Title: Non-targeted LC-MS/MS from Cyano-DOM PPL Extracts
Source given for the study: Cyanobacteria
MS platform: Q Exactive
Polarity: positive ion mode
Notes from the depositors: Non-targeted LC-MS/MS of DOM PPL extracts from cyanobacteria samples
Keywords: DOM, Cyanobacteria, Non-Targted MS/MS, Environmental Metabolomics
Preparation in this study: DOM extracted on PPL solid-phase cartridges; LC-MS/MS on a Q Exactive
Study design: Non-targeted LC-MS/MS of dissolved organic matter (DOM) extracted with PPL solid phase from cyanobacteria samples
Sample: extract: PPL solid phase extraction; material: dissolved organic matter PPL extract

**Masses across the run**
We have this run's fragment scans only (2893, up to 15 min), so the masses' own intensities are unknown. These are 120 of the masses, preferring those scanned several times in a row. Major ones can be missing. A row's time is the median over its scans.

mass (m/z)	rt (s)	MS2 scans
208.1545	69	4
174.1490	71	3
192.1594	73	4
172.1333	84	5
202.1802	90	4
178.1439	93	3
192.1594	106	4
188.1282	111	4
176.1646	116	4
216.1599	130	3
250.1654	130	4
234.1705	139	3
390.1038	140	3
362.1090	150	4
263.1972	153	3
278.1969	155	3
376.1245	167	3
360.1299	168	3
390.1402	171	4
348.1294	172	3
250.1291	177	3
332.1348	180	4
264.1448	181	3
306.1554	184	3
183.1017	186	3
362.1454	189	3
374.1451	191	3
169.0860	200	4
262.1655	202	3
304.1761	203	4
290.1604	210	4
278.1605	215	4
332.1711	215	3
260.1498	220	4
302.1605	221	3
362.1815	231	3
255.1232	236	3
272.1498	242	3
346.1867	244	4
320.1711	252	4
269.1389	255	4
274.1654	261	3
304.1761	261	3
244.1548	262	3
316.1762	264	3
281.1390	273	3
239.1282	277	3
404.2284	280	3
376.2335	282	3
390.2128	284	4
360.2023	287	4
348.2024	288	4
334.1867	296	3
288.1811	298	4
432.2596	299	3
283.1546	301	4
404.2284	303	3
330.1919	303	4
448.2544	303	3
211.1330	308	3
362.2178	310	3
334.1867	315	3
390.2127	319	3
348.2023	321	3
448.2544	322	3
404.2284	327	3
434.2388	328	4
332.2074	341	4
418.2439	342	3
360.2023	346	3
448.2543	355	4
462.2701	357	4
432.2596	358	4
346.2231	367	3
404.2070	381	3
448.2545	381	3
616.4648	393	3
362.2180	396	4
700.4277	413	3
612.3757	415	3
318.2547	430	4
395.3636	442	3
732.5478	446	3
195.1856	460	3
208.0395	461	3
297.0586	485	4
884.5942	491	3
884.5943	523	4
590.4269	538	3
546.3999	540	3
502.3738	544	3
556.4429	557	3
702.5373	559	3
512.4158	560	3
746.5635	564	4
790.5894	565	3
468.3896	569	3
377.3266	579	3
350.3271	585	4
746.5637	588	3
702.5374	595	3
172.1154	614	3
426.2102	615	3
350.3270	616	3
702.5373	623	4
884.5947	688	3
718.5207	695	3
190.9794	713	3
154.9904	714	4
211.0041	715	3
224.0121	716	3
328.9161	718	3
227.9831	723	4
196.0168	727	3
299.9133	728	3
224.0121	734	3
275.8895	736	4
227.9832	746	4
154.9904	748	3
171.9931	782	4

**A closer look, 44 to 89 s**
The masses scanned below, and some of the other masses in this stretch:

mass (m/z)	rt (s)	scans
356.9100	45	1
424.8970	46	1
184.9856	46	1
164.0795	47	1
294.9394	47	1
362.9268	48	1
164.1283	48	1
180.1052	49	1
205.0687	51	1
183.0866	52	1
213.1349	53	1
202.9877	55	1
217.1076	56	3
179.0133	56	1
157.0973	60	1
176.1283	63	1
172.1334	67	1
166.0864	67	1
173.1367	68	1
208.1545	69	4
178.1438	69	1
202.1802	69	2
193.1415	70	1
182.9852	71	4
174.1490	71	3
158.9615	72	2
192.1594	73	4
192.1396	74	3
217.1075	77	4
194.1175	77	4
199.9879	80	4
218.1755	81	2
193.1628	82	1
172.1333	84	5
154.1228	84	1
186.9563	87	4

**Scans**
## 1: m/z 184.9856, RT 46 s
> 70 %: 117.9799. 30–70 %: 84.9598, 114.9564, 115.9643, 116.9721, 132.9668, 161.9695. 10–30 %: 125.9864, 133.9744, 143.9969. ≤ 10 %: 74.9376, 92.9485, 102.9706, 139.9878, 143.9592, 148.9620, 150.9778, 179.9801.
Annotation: Reads as inorganic or metal-containing ion. Estimated probability 0.80.

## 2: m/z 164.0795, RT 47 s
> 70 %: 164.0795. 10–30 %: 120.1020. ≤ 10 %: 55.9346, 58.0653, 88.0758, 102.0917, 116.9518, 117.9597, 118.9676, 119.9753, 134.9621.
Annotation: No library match. No formula scored well. By mass alone: 88.0758 C4H10NO+, 58.0653 C3H8N+.

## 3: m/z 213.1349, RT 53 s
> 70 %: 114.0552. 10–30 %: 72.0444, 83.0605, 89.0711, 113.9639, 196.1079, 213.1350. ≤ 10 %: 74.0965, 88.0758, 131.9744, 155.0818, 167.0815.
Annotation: Ion C9H17N4O2+, likely [M+H]+ of C9H16N4O2; structure open. Estimated probability 0.97. Likely class: Carboxylic acids and derivatives.
Possible structures for C9H16N4O2 [M+H]+ (probability): N#CCCNCCC(=O)NCCC(N)=O (in silico), p=0.17 | none of these, p=0.83
Assigned peaks: 213.1350: precursor | 196.1079: C9H14N3O2+ | 167.0815: C8H11N2O2+ | 114.0552: C5H8NO2+ | 89.0711: C3H9N2O+ | 83.0605: C4H7N2+ | 72.0444: C3H6NO+

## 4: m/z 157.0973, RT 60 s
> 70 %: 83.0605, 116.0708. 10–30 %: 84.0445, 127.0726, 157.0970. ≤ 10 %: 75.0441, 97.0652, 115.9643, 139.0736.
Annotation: Composition C7H13N2O2+; not identified further. Estimated probability 0.99.
Assigned peaks: 157.0970: precursor | 116.0708: C5H10NO2+ | 84.0445: C4H6NO+ | 83.0605: C4H7N2+ | 75.0441: C3H7O2+

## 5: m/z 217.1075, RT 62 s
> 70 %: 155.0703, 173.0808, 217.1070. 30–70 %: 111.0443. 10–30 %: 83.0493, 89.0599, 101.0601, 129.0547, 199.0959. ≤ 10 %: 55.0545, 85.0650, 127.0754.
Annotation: Ion C10H17O5+, likely [M+H]+ of C10H16O5; structure open. Estimated probability 0.77.
Possible structures (probability): Lactone G (AA-DEG), O=C1CCCCC(=O)OCCOCCO1 as [M+H]+, p=0.29 | bis(2-hydroxyethyl) hexanedioate, O=C(CCCCC(=O)OCCO)OCCO as [M+H-H2O]+, p=0.05 | none of these, p=0.66
Assigned peaks: 217.1070: precursor | 199.0959: C10H15O4+ | 173.0808: C8H13O4+ | 155.0703: C8H11O3+ | 129.0547: C6H9O3+ | 127.0754: C7H11O2+ | 111.0443: C6H7O2+ | 101.0601: C5H9O2+ | 89.0599: C4H9O2+ | 83.0493: C5H7O+ | 55.0545: C4H7+

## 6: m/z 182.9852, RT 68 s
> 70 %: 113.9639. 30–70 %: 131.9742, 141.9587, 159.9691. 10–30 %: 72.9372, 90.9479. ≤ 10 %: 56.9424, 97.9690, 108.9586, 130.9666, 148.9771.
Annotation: Reads as inorganic or metal-containing ion. Estimated probability 0.80.

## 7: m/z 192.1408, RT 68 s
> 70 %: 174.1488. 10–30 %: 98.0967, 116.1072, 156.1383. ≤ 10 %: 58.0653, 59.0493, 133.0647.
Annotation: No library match. No formula scored well. By mass alone: 116.1072 C6H14NO+, 59.0493 C3H7O+.

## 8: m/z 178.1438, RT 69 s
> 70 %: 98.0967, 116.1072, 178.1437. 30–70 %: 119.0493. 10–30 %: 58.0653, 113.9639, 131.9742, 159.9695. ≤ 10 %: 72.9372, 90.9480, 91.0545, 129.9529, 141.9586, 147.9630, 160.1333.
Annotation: Ion C8H20NO3+, likely [M+H]+ of C8H19NO3; structure open. Estimated probability 0.96. Likely class: Organooxygen compounds.
Assigned peaks: 178.1437: precursor | 160.1333: C8H18NO2+ | 116.1072: C6H14NO+ | 98.0967: C6H12N+ | 91.0545: C7H7+ | 58.0653: C3H8N+

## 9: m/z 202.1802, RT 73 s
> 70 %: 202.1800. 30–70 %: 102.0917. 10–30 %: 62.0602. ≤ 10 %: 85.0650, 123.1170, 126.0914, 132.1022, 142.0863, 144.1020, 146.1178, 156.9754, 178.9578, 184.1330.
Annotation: [M+H]+ of C11H23NO2, probably 4-Hydroxy-1-(2-hydroxyethyl)-2,2,6,6-tetramethylpiperidine, CC1(C)CC(O)CC(C)(C)N1CCO. Estimated probability 0.76. Likely class: Piperidines.
Possible structures for C11H23NO2 [M+H]+ (probability): 4-Hydroxy-1-(2-hydroxyethyl)-2,2,6,6-tetramethylpiperidine, CC1(C)CC(O)CC(C)(C)N1CCO, p=0.76 | 1-(2-hydroxyethyl)-2,2,5,6-tetramethylpiperidin-4-ol, CC1C(O)CC(C)(C)N(CCO)C1C, p=0.04 | 1-(2-hydroxyethyl)-2,2,5,5-tetramethylpiperidin-4-ol, CC1(C)CN(CCO)C(C)(C)CC1O, p=0.04 | none of these, p=0.16
Assigned peaks: 202.1800: precursor | 146.1178: C7H16NO2+ | 144.1020: C7H14NO2+ | 132.1022: C6H14NO2+ | 123.1170: C9H15+ | 102.0917: C5H12NO+ | 85.0650: C5H9O+ | 62.0602: C2H8NO+

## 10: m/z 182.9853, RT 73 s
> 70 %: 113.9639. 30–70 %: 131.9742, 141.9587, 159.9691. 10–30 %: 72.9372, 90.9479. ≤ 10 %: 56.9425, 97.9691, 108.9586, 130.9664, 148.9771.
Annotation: Reads as inorganic or metal-containing ion. Estimated probability 0.80.

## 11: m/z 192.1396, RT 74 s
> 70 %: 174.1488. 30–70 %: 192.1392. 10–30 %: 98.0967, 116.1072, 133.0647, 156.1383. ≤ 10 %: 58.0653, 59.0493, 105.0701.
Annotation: Tentative composition C12H18NO+. This scan alone may not settle the call.

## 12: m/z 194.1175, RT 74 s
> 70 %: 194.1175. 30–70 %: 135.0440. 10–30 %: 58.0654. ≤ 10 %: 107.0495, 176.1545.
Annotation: Tentatively (4-carboxyphenyl)methyl-trimethylazanium, C[N+](C)(C)Cc1ccc(C(=O)O)cc1 or a related isomer (C11H16NO2, [M]+). Estimated probability 0.52.
Possible structures for C11H16NO2 [M]+ (probability): (4-carboxyphenyl)methyl-trimethylazanium, C[N+](C)(C)Cc1ccc(C(=O)O)cc1, p=0.35 | (3-carboxyphenyl)methyl-trimethylazanium, C[N+](C)(C)Cc1cccc(C(=O)O)c1, p=0.06 | none of these, p=0.59
Assigned peaks: 194.1175: precursor | 135.0440: C8H7O2+ | 107.0495: C7H7O+ | 58.0654: C3H8N+

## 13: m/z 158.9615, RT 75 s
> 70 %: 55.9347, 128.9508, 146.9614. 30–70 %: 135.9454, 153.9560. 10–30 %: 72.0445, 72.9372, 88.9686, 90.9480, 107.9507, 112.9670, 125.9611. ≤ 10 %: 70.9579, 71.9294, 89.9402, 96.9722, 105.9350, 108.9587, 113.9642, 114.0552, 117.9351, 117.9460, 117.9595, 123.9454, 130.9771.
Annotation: Reads as salt cluster ion. Estimated probability 0.80.

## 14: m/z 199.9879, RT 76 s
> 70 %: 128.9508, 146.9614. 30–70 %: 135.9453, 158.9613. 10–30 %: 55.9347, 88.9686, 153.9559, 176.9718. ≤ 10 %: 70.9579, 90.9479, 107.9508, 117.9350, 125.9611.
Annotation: Reads as inorganic or metal-containing ion. Estimated probability 0.80.

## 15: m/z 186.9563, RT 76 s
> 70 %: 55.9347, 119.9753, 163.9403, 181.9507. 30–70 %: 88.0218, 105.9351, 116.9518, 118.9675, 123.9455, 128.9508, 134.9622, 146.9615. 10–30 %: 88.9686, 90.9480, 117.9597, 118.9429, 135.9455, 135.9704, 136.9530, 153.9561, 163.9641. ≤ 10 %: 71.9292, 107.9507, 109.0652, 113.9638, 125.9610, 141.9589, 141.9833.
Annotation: Reads as inorganic or metal-containing ion. Estimated probability 0.80.

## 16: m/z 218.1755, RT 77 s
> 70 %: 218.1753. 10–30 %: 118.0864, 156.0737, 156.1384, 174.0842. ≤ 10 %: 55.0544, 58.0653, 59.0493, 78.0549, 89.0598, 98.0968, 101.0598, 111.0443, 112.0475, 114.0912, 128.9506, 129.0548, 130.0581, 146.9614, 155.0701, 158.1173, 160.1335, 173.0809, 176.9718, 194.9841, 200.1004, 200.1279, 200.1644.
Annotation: Ion C11H24NO3+, likely [M+H]+ of C11H23NO3; structure open.

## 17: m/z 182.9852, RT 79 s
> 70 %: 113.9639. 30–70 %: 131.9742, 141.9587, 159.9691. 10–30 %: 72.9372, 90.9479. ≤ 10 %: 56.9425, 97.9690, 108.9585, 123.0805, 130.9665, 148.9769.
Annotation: Reads as inorganic or metal-containing ion. Estimated probability 0.80.

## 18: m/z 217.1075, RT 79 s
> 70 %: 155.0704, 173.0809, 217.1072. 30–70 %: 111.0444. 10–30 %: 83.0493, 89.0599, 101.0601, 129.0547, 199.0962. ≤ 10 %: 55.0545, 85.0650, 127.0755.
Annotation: Tentatively Lactone G (AA-DEG), O=C1CCCCC(=O)OCCOCCO1 or a related isomer (C10H16O5, [M+H]+). Estimated probability 0.62.
Possible structures for C10H16O5 [M+H]+ (probability): Lactone G (AA-DEG), O=C1CCCCC(=O)OCCOCCO1, p=0.31 | none of these, p=0.69
Assigned peaks: 217.1072: precursor | 199.0962: C10H15O4+ | 173.0809: C8H13O4+ | 155.0704: C8H11O3+ | 129.0547: C6H9O3+ | 127.0755: C7H11O2+ | 111.0444: C6H7O2+ | 101.0601: C5H9O2+ | 89.0599: C4H9O2+ | 83.0493: C5H7O+ | 55.0545: C4H7+

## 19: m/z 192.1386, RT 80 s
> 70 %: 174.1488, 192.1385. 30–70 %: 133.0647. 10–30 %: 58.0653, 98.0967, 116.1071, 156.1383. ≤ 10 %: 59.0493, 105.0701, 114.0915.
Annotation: Composition C12H18NO+; not identified further. This scan alone may not settle the call.

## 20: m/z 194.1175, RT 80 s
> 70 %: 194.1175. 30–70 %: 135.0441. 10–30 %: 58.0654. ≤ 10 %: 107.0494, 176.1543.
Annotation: Tentatively (4-carboxyphenyl)methyl-trimethylazanium, C[N+](C)(C)Cc1ccc(C(=O)O)cc1 or a related isomer (C11H16NO2, [M]+). Estimated probability 0.52.
Possible structures for C11H16NO2 [M]+ (probability): (4-carboxyphenyl)methyl-trimethylazanium, C[N+](C)(C)Cc1ccc(C(=O)O)cc1, p=0.35 | (3-carboxyphenyl)methyl-trimethylazanium, C[N+](C)(C)Cc1cccc(C(=O)O)c1, p=0.06 | none of these, p=0.59
Assigned peaks: 194.1175: precursor | 135.0441: C8H7O2+ | 107.0494: C7H7O+ | 58.0654: C3H8N+

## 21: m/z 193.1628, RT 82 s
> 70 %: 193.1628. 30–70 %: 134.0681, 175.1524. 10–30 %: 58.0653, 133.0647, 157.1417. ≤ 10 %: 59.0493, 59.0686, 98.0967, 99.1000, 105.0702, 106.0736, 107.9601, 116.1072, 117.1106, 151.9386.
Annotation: Composition C9H22NO3+; not identified further. What was isolated is the M+1 isotope of that ion.

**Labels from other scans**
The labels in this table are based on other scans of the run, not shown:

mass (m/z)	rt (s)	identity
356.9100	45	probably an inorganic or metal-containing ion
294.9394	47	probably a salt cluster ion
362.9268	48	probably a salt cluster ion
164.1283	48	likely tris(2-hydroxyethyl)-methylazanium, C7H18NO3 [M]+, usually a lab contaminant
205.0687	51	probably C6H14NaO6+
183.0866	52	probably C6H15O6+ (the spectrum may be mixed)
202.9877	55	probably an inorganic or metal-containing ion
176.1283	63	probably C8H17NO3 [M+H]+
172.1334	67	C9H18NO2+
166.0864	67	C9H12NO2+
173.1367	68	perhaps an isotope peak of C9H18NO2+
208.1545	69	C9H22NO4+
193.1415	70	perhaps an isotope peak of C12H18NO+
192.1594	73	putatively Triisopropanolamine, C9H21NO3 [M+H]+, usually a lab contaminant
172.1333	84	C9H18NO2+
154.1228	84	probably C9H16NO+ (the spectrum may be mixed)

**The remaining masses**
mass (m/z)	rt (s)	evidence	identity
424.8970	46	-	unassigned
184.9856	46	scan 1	probably an inorganic or metal-containing ion
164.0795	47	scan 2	unassigned
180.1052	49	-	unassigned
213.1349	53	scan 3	probably C9H16N4O2 [M+H]+
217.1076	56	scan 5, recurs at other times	probably C10H16O5 [M+H]+ (perhaps background, or a peak's tail)
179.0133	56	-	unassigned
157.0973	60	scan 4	C7H13N2O2+
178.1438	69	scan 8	probably C8H19NO3 [M+H]+
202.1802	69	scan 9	likely 4-Hydroxy-1-(2-hydroxyethyl)-2,2,6,6-tetramethylpiperidine, C11H23NO2 [M+H]+, usually a lab contaminant
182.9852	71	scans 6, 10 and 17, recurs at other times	probably an inorganic or metal-containing ion (perhaps background, or a peak's tail)
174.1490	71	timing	probably [M+H-H2O]+ of the molecule that gives 192.1594 (putatively Triisopropanolamine), usually a lab contaminant
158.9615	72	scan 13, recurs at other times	probably a salt cluster ion (perhaps background, or a peak's tail)
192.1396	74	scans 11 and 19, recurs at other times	tentatively C12H18NO+ (perhaps background, or a peak's tail)
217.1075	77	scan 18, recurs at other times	tentatively Lactone G (AA-DEG) or an isomer, C10H16O5 [M+H]+, usually a lab contaminant (perhaps background, or a peak's tail)
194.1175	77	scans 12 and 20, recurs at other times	tentatively (4-carboxyphenyl)methyl-trimethylazanium or an isomer, C11H16NO2 [M]+, usually a lab contaminant (perhaps background, or a peak's tail)
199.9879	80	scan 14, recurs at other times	probably an inorganic or metal-containing ion (perhaps background, or a peak's tail)
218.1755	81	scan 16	probably C11H23NO3 [M+H]+
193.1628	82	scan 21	perhaps an isotope peak of C9H22NO3+
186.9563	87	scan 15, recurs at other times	probably an inorganic or metal-containing ion (perhaps background, or a peak's tail)

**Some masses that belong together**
- At 73 s, 2 masses probably come from one molecule, putatively Triisopropanolamine (C9H21NO3), usually a lab contaminant: 192.1594 [M+H]+ and 174.1490 [M+H-H2O]+.